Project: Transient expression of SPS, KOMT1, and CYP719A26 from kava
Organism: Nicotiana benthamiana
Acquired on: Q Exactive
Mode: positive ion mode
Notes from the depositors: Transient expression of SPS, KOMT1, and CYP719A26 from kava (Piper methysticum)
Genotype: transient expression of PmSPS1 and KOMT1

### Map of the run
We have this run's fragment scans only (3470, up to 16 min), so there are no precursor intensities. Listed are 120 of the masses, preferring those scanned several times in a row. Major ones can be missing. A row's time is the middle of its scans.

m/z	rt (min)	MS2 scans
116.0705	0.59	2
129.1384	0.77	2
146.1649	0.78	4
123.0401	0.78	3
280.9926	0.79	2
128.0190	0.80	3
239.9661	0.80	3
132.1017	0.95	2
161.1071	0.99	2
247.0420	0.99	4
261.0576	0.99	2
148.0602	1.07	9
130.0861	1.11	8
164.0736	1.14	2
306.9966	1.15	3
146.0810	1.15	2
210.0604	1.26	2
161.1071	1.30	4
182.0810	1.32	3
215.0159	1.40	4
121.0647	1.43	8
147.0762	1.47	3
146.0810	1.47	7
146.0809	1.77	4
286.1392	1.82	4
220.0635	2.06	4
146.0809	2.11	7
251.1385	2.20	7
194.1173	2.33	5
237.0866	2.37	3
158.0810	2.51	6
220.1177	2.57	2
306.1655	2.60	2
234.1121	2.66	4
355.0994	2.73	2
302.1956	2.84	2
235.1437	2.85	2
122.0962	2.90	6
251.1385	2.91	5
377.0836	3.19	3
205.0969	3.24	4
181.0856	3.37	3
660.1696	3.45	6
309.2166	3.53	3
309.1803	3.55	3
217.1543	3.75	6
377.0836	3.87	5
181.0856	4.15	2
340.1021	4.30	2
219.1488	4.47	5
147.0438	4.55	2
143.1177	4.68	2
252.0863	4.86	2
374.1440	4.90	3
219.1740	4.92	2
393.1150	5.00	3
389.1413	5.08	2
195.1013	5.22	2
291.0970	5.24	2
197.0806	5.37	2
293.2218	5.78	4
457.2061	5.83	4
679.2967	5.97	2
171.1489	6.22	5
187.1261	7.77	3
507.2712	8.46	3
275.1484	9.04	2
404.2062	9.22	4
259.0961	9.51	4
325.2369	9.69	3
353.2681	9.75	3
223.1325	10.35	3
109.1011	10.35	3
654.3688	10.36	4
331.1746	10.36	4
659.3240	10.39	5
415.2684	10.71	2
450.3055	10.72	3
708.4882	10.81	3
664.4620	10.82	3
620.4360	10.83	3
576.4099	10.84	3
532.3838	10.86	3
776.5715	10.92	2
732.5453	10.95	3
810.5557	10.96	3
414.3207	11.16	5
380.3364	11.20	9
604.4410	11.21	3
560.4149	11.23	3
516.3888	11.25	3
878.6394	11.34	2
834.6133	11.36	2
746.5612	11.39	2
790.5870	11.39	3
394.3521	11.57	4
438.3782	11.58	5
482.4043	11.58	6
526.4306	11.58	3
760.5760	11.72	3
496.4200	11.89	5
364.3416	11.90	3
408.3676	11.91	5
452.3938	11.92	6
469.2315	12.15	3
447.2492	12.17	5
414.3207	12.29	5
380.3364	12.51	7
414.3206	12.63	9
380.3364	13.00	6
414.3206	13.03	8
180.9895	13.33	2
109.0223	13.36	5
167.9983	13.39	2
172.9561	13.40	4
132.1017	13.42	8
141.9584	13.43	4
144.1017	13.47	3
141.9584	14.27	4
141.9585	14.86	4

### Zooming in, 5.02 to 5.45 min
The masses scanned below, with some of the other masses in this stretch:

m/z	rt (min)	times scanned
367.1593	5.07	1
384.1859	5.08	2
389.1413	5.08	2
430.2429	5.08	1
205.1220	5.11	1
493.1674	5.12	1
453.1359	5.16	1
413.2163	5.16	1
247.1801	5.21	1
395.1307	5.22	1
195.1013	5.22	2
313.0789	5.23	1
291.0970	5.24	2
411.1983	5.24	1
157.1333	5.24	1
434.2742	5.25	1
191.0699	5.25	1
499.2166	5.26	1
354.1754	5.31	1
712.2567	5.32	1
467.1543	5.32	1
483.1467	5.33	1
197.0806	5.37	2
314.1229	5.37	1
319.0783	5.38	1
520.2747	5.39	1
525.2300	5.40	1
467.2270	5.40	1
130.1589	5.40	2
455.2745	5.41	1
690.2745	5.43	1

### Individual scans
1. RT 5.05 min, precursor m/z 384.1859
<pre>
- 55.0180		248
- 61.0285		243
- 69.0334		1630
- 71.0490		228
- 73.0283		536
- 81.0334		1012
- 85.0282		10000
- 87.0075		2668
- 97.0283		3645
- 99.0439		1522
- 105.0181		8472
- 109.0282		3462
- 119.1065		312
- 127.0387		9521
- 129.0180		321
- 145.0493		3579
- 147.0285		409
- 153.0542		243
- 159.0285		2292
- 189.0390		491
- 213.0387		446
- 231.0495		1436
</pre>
Ion C15H30NO10+, likely [M+NH4]+ of C15H26O10; structure open. Estimated probability 1.00. Class: Organooxygen compounds.
Structure candidates for C15H26O10 [M+NH4]+, most likely first: CCCCOCCOC1OC(COC(=O)CC(=O)O)C(O)C(O)C1O (in silico), p=19% | something else, p=81%
Peak formulas, by exact mass: 69.0334 C4H5O+ | 73.0283 C3H5O2+ | 81.0334 C5H5O+ | 85.0282 C4H5O2+ | 87.0075 C3H3O3+ | 97.0283 C5H5O2+ | 99.0439 C5H7O2+ | 105.0181 C3H5O4+ | 109.0282 C6H5O2+ | 127.0387 C6H7O3+ | 145.0493 C6H9O4+ | 147.0285 C5H7O5+ | 159.0285 C6H7O5+ | 189.0390 C7H9O6+

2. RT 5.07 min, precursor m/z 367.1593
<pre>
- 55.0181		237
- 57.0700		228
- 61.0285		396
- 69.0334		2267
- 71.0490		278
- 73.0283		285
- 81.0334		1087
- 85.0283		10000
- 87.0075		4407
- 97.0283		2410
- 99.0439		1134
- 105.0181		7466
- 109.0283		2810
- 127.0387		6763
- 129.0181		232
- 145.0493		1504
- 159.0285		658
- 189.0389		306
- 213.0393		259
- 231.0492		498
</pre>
Elutes with scan 1, and the two masses fit one molecule, C15H26O10, as [M+NH4]+ there and [M+H]+ here. So this ion is probably C15H27O10+.
Peak formulas, by exact mass: 69.0334 C4H5O+ | 81.0334 C5H5O+ | 85.0283 C4H5O2+ | 87.0075 C3H3O3+ | 97.0283 C5H5O2+ | 99.0439 C5H7O2+ | 105.0181 C3H5O4+ | 109.0283 C6H5O2+ | 127.0387 C6H7O3+ | 145.0493 C6H9O4+ | 159.0285 C6H7O5+

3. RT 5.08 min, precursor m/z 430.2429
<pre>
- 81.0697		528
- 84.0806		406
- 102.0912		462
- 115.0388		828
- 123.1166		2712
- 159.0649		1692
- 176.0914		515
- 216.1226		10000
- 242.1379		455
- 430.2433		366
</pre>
Ion formula C21H36NO8+; adduct and structure open. Estimated probability 0.99.
Peak formulas, by exact mass: 81.0697 C6H9+ | 84.0806 C5H10N+ | 102.0912 C5H12NO+ | 115.0388 C5H7O3+ | 123.1166 C9H15+ | 159.0649 C7H11O4+ | 176.0914 C7H14NO4+ | 216.1226 C10H18NO4+ | 242.1379 C12H20NO4+ (C9H16O4 lost) | 430.2433 precursor

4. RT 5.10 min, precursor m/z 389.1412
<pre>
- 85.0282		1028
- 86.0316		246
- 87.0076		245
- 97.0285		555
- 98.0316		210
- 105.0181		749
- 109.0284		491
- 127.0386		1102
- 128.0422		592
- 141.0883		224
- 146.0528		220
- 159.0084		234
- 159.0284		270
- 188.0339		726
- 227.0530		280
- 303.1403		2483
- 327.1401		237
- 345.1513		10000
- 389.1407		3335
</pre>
Comes out with scan 1, and together they fit one molecule, C15H26O10, as [M+NH4]+ there and [M+Na]+ here. So this ion is probably C15H26NaO10+.
Peak formulas, by exact mass: 85.0282 C4H5O2+ | 97.0285 C5H5O2+ | 105.0181 C3H5O4+ | 109.0284 C6H5O2+ | 127.0386 C6H7O3+ | 303.1403 C12H24NaO7+ (C3H2O3 lost) | 345.1513 C14H26NaO8+ (CO2 lost) | 389.1407 precursor

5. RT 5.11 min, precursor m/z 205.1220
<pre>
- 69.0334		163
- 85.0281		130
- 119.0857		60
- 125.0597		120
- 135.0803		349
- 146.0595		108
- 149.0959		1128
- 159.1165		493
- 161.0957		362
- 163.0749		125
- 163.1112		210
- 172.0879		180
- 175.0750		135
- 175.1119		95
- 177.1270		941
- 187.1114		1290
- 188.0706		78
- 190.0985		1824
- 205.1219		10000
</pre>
Ion formula C13H17O2+; adduct and structure open. Estimated probability 1.00.
Peak formulas, by exact mass: 69.0334 C4H5O+ (C9H12O lost) | 85.0281 C4H5O2+ (C9H12 lost) | 125.0597 C7H9O2+ (C6H8 lost) | 135.0803 C9H11O+ (C4H6O lost) | 149.0959 C10H13O+ (C3H4O lost) | 159.1165 C12H15+ (CH2O2 lost) | 161.0957 C11H13O+ (C2H4O lost) | 163.0749 C10H11O2+ (C3H6 lost) | 163.1112 C11H15O+ (C2H2O lost) | 175.0750 C11H11O2+ (C2H6 lost) | 175.1119 C12H15O+ (CH2O lost) | 177.1270 C12H17O+ (CO lost) | 187.1114 C13H15O+ (H2O lost) | 190.0985 C12H14O2+• | 205.1219 precursor

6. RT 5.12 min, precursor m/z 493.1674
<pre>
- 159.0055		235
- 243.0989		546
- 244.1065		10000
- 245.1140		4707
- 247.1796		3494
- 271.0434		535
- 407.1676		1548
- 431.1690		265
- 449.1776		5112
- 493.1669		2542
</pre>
Ion C22H30NaO11+, likely [M+Na]+ of C22H30O11; structure open. Estimated probability 0.92.
Peak formulas, by exact mass: 243.0989 C13H16NaO3+ | 244.1065 C13H17NaO3+• | 245.1140 C13H18NaO3+ | 407.1676 C19H28NaO8+ (C3H2O3 lost) | 449.1776 C21H30NaO9+ (CO2 lost) | 493.1669 precursor

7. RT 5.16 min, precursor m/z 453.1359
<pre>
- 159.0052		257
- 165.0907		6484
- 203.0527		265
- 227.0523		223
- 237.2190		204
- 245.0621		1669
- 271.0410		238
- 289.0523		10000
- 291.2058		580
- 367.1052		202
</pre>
Ion C19H26NaO11+, likely [M+Na]+ of C19H26O11; structure open. Estimated probability 0.89.
Peak formulas, by exact mass: 165.0907 C10H13O2+ | 245.0621 C8H14NaO7+ | 289.0523 C9H14NaO9+ (C10H12O2 lost)

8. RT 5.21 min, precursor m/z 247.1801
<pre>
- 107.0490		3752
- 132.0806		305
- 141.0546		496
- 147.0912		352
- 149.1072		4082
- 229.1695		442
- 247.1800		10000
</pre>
Ion C15H23N2O+, likely [M+H]+ of C15H22N2O; structure open. Estimated probability 1.00. Class: Pyridines and derivatives.
Structure candidates for C15H22N2O [M+H]+, most likely first: CCCCCC(=O)N1CCCC1c1cccnc1, p=26% | CC(C)CCC(=O)N1CCCC1c1cccnc1 (in silico), p=7% | something else, p=67%
Peak formulas, by exact mass: 107.0490 C7H7O+ (C8H16N2 lost) | 132.0806 C9H10N+ (C6H13NO lost) | 147.0912 C9H11N2+ (C6H12O lost) | 149.1072 C9H13N2+ (C6H10O lost) | 229.1695 C15H21N2+ (H2O lost) | 247.1800 precursor

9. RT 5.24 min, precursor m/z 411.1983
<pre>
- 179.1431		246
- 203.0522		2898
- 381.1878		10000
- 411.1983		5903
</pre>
Ion C19H32NaO8+, likely [M+Na]+ of C19H32O8; structure open. Estimated probability 0.97.
Peak formulas, by exact mass: 203.0522 C6H12NaO6+ | 381.1878 C18H30NaO7+ (CH2O lost) | 411.1983 precursor

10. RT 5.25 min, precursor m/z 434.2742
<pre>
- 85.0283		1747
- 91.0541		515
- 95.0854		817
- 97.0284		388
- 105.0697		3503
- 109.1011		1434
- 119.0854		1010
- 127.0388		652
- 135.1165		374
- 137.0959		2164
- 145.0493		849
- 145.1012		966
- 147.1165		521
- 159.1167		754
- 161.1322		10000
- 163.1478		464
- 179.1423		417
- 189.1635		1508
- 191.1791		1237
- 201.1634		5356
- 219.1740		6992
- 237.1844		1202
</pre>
Level 3: related to the [M+NH4]+ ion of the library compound, CC(=O)CCC1=C(C)C(OC2OC(CO)C(O)C(O)C2O)C(O)CC1(C)C, with +C2H4 (+28.0313 Da). Ion C21H40NO8+, neutral C21H36O8. Treat the relationship as a lead only.
Peak formulas, by exact mass: 85.0283 C4H5O2+ | 91.0541 C7H7+ | 95.0854 C7H11+ | 97.0284 C5H5O2+ | 105.0697 C8H9+ | 109.1011 C8H13+ | 119.0854 C9H11+ | 135.1165 C10H15+ | 137.0959 C9H13O+ | 145.0493 C6H9O4+ | 145.1012 C11H13+ | 147.1165 C11H15+ | 159.1167 C12H15+ | 161.1322 C12H17+ | 163.1478 C12H19+ | 179.1423 C12H19O+ | 191.1791 C14H23+ | 201.1634 C15H21+ | 219.1740 C15H23O+ | 237.1844 C15H25O2+ (C6H15NO6 lost)

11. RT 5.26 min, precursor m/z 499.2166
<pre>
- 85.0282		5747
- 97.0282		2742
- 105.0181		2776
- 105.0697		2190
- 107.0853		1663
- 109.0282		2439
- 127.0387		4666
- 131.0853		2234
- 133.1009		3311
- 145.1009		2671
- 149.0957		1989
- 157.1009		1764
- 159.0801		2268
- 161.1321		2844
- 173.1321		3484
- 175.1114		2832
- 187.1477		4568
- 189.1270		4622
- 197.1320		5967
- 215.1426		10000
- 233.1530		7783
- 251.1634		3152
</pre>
Ion formula C24H35O11+; adduct and structure open. Estimated probability 0.97.
Peak formulas, by exact mass: 85.0282 C4H5O2+ | 97.0282 C5H5O2+ | 105.0181 C3H5O4+ | 105.0697 C8H9+ | 107.0853 C8H11+ | 109.0282 C6H5O2+ | 127.0387 C6H7O3+ | 131.0853 C10H11+ | 133.1009 C10H13+ | 145.1009 C11H13+ | 149.0957 C10H13O+ | 157.1009 C12H13+ | 159.0801 C11H11O+ | 161.1321 C12H17+ | 173.1321 C13H17+ | 175.1114 C12H15O+ | 187.1477 C14H19+ | 189.1270 C13H17O+ | 197.1320 C15H17+ | 215.1426 C15H19O+ | 233.1530 C15H21O2+ | 251.1634 C15H23O3+

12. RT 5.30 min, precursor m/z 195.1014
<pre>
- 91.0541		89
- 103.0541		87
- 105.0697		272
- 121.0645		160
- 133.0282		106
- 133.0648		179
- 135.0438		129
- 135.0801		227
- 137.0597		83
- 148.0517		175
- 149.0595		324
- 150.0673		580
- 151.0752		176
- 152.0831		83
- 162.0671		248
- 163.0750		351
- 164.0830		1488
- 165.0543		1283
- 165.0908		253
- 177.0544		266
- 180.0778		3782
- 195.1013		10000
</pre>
Ion formula C11H15O3+; adduct and structure open. Estimated probability 1.00.
Peak formulas, by exact mass: 105.0697 C8H9+ (C3H6O3 lost) | 121.0645 C8H9O+ (C3H6O2 lost) | 133.0648 C9H9O+ (C2H6O2 lost) | 135.0801 C9H11O+ (C2H4O2 lost) | 149.0595 C9H9O2+ (C2H6O lost) | 150.0673 C9H10O2+• | 151.0752 C9H11O2+ (C2H4O lost) | 163.0750 C10H11O2+ (CH4O lost) | 164.0830 C10H12O2+• | 165.0543 C9H9O3+ (C2H6 lost) | 165.0908 C10H13O2+ (CH2O lost) | 180.0778 C10H12O3+• | 195.1013 precursor

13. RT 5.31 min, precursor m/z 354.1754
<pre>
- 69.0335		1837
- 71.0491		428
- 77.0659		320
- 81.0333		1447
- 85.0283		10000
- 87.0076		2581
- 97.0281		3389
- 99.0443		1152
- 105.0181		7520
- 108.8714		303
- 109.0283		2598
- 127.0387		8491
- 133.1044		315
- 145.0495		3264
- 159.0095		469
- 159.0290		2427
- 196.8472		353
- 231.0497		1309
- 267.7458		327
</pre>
Ion C14H28NO9+, likely [M+NH4]+ of C14H24O9; structure open. Estimated probability 0.99.
Structure candidates for C14H24O9 [M+NH4]+, most likely first: CC(C)CCOC1OC(COC(=O)CC(=O)O)C(O)C(O)C1O (in silico), p=7% | CCCCCOC1OC(COC(=O)CC(=O)O)C(O)C(O)C1O (in silico), p=5% | something else, p=88%
Peak formulas, by exact mass: 69.0335 C4H5O+ | 71.0491 C4H7O+ | 81.0333 C5H5O+ | 85.0283 C4H5O2+ | 87.0076 C3H3O3+ | 97.0281 C5H5O2+ | 99.0443 C5H7O2+ | 105.0181 C3H5O4+ | 109.0283 C6H5O2+ | 127.0387 C6H7O3+ | 145.0495 C6H9O4+ | 159.0290 C6H7O5+

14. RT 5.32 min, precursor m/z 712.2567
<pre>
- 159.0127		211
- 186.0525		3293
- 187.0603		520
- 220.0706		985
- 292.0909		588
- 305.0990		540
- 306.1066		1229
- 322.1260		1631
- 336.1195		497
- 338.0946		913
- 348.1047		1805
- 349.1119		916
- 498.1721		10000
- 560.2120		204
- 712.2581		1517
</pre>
Ion C34H43NNaO14+, likely [M+Na]+ of C34H43NO14; structure open. Estimated probability 0.93.
Peak formulas, by exact mass: 186.0525 C9H9NNaO2+ | 187.0603 C8H11O5+ | 305.0990 C14H18NaO6+ | 306.1066 C14H19NaO6+• | 322.1260 C14H21NNaO6+ | 336.1195 C18H19NNaO4+ | 348.1047 C15H19NNaO7+ | 349.1119 C14H21O10+ | 498.1721 C24H29NNaO9+ | 712.2581 precursor

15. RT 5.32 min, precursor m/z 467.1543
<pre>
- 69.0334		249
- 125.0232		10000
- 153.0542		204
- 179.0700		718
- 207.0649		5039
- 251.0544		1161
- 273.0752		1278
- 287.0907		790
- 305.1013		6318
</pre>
Ion formula C22H27O11+; adduct and structure open. Estimated probability 1.00.
Peak formulas, by exact mass: 125.0232 C6H5O3+ | 179.0700 C10H11O3+ | 207.0649 C11H11O4+ | 251.0544 C12H11O6+ | 273.0752 C15H13O5+ (C7H14O6 lost) | 287.0907 C16H15O5+ (C6H12O6 lost) | 305.1013 C16H17O6+ (C6H10O5 lost)

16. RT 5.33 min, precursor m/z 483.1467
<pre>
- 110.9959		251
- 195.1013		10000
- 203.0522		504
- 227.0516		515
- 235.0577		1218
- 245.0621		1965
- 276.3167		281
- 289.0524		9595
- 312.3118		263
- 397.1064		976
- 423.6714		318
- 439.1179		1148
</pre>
Ion C20H28NaO12+, likely [M+Na]+ of C20H28O12; structure open. Estimated probability 0.88.
Peak formulas, by exact mass: 195.1013 C11H15O3+ | 203.0522 C6H12NaO6+ | 227.0516 C8H12NaO6+ | 235.0577 C10H12NaO5+ | 245.0621 C8H14NaO7+ | 289.0524 C9H14NaO9+ (C11H14O3 lost)

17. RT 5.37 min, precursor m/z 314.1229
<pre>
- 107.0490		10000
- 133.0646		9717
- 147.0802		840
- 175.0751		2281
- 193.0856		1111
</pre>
Ion C14H20NO7+, likely [M+NH4]+ of C14H16O7; structure open. Estimated probability 0.94.
Structure candidates for C14H16O7 [M+NH4]+, most likely first: O=C(O)CC(=O)OC(CCc1ccc(O)cc1)CC(=O)O (in silico), p=21% | something else, p=79%
Peak formulas, by exact mass: 107.0490 C7H7O+ | 133.0646 C9H9O+ (C5H11NO6 lost) | 147.0802 C10H11O+ (C4H9NO6 lost) | 175.0751 C11H11O2+ (C3H9NO5 lost) | 193.0856 C11H13O3+ (C3H7NO4 lost)

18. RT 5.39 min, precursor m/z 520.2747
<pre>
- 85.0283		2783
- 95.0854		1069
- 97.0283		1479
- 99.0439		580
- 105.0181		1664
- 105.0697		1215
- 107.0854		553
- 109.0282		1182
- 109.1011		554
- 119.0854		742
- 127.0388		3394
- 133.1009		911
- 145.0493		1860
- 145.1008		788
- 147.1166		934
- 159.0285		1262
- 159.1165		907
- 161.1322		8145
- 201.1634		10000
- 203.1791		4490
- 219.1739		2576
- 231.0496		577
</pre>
Ion C24H42NO11+, likely [M+NH4]+ of C24H38O11; structure open. Estimated probability 0.97.
Peak formulas, by exact mass: 85.0283 C4H5O2+ | 95.0854 C7H11+ | 97.0283 C5H5O2+ | 99.0439 C5H7O2+ | 105.0181 C3H5O4+ | 105.0697 C8H9+ | 107.0854 C8H11+ | 109.0282 C6H5O2+ | 109.1011 C8H13+ | 119.0854 C9H11+ | 127.0388 C6H7O3+ | 133.1009 C10H13+ | 145.0493 C6H9O4+ | 145.1008 C11H13+ | 147.1166 C11H15+ | 159.0285 C6H7O5+ | 159.1165 C12H15+ | 161.1322 C12H17+ | 201.1634 C15H21+ | 203.1791 C15H23+ | 219.1739 C15H23O+ | 231.0496 C9H11O7+

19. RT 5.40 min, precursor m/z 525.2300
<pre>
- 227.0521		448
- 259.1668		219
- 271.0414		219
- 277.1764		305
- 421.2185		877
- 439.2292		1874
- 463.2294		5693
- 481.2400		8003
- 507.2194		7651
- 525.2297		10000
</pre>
Appears at about the same time as scan 18, and together they fit one molecule, C24H38O11, as [M+NH4]+ there and [M+Na]+ here. So this ion is probably C24H38NaO11+.
Peak formulas, by exact mass: 227.0521 C8H12NaO6+ | 421.2185 C21H34NaO7+ (C3H4O4 lost) | 439.2292 C21H36NaO8+ (C3H2O3 lost) | 463.2294 C23H36NaO8+ (CH2O3 lost) | 481.2400 C23H38NaO9+ (CO2 lost) | 507.2194 C24H36NaO10+ (H2O lost) | 525.2297 precursor

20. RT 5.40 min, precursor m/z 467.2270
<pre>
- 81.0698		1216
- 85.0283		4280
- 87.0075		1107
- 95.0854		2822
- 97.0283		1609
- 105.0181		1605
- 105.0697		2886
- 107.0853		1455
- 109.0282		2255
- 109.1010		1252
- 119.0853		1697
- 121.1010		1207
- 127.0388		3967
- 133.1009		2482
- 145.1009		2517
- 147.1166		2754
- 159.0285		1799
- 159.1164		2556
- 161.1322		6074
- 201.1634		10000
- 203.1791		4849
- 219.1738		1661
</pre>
Appears at about the same time as scan 18, and the two masses fit one molecule, C24H38O11, as [M+NH4]+ there and [M+H-2H2O]+ here. That would make the ion C24H35O9+.
Peak formulas, by exact mass: 81.0698 C6H9+ | 85.0283 C4H5O2+ | 87.0075 C3H3O3+ | 95.0854 C7H11+ | 97.0283 C5H5O2+ | 105.0181 C3H5O4+ | 105.0697 C8H9+ | 107.0853 C8H11+ | 109.0282 C6H5O2+ | 109.1010 C8H13+ | 119.0853 C9H11+ | 121.1010 C9H13+ | 127.0388 C6H7O3+ | 133.1009 C10H13+ | 145.1009 C11H13+ | 147.1166 C11H15+ | 159.0285 C6H7O5+ | 159.1164 C12H15+ | 161.1322 C12H17+ | 201.1634 C15H21+ | 203.1791 C15H23+ | 219.1738 C15H23O+

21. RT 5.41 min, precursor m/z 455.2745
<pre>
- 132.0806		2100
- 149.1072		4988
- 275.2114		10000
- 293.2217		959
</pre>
Ion C23H39N2O7+, likely [M+H]+ of C23H38N2O7; structure open. Estimated probability 0.80.
Peak formulas, by exact mass: 132.0806 C9H10N+ | 149.1072 C9H13N2+ | 275.2114 C17H27N2O+ (C6H12O6 lost) | 293.2217 C17H29N2O2+ (C6H10O5 lost)

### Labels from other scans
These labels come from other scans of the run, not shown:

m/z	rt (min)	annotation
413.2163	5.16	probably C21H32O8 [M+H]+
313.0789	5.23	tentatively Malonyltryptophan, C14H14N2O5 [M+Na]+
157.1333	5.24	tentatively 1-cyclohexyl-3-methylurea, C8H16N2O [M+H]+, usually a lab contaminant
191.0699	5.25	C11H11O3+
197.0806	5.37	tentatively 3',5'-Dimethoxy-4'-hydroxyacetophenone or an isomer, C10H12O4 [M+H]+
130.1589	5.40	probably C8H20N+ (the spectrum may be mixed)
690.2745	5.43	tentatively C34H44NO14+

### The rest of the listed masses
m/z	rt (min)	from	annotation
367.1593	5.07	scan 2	probably C15H26O10 [M+H]+
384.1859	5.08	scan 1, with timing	probably [M+NH4]+ of the molecule that gives 367.1593 (C15H26O10)
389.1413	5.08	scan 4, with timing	probably [M+Na]+ of the molecule that gives 367.1593 (C15H26O10)
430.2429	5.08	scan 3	C21H36NO8+
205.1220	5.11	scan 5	C13H17O2+
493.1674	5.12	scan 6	probably C22H30O11 [M+Na]+
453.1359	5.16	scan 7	probably C19H26O11 [M+Na]+
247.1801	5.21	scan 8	probably C15H22N2O [M+H]+
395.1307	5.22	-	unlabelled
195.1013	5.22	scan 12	C11H15O3+
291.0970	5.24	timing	probably [M+H]+ of the molecule that gives 313.0789 (tentatively Malonyltryptophan)
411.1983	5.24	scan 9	probably C19H32O8 [M+Na]+
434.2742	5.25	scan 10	probably C21H36O8 [M+NH4]+
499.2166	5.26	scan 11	C24H35O11+
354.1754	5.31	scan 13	probably C14H24O9 [M+NH4]+
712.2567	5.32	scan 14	probably C34H43NO14 [M+Na]+
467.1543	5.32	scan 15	C22H27O11+
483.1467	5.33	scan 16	probably C20H28O12 [M+Na]+
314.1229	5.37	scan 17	probably C14H16O7 [M+NH4]+
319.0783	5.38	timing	probably [M+Na]+ of the molecule that gives 314.1229 (C14H16O7)
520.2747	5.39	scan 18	probably C24H38O11 [M+NH4]+
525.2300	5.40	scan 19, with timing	probably [M+Na]+ of the molecule that gives 520.2747 (C24H38O11)
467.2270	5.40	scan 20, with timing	probably [M+H-2H2O]+ of the molecule that gives 520.2747 (C24H38O11)
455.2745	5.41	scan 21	probably C23H38N2O7 [M+H]+

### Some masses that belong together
- At 5.07 min, 3 masses probably come from one molecule, C15H26O10: 367.1593 [M+H]+, 389.1413 [M+Na]+ and 384.1859 [M+NH4]+.
- At 5.23 min, 2 masses probably come from one molecule, tentatively Malonyltryptophan (C14H14N2O5): 313.0789 [M+Na]+ and 291.0970 [M+H]+.
- At 5.37 min, 2 masses probably come from one molecule, C14H16O7: 314.1229 [M+NH4]+ and 319.0783 [M+Na]+.
- At 5.39 min, 3 masses probably come from one molecule, C24H38O11: 520.2747 [M+NH4]+, 525.2300 [M+Na]+ and 467.2270 [M+H-2H2O]+.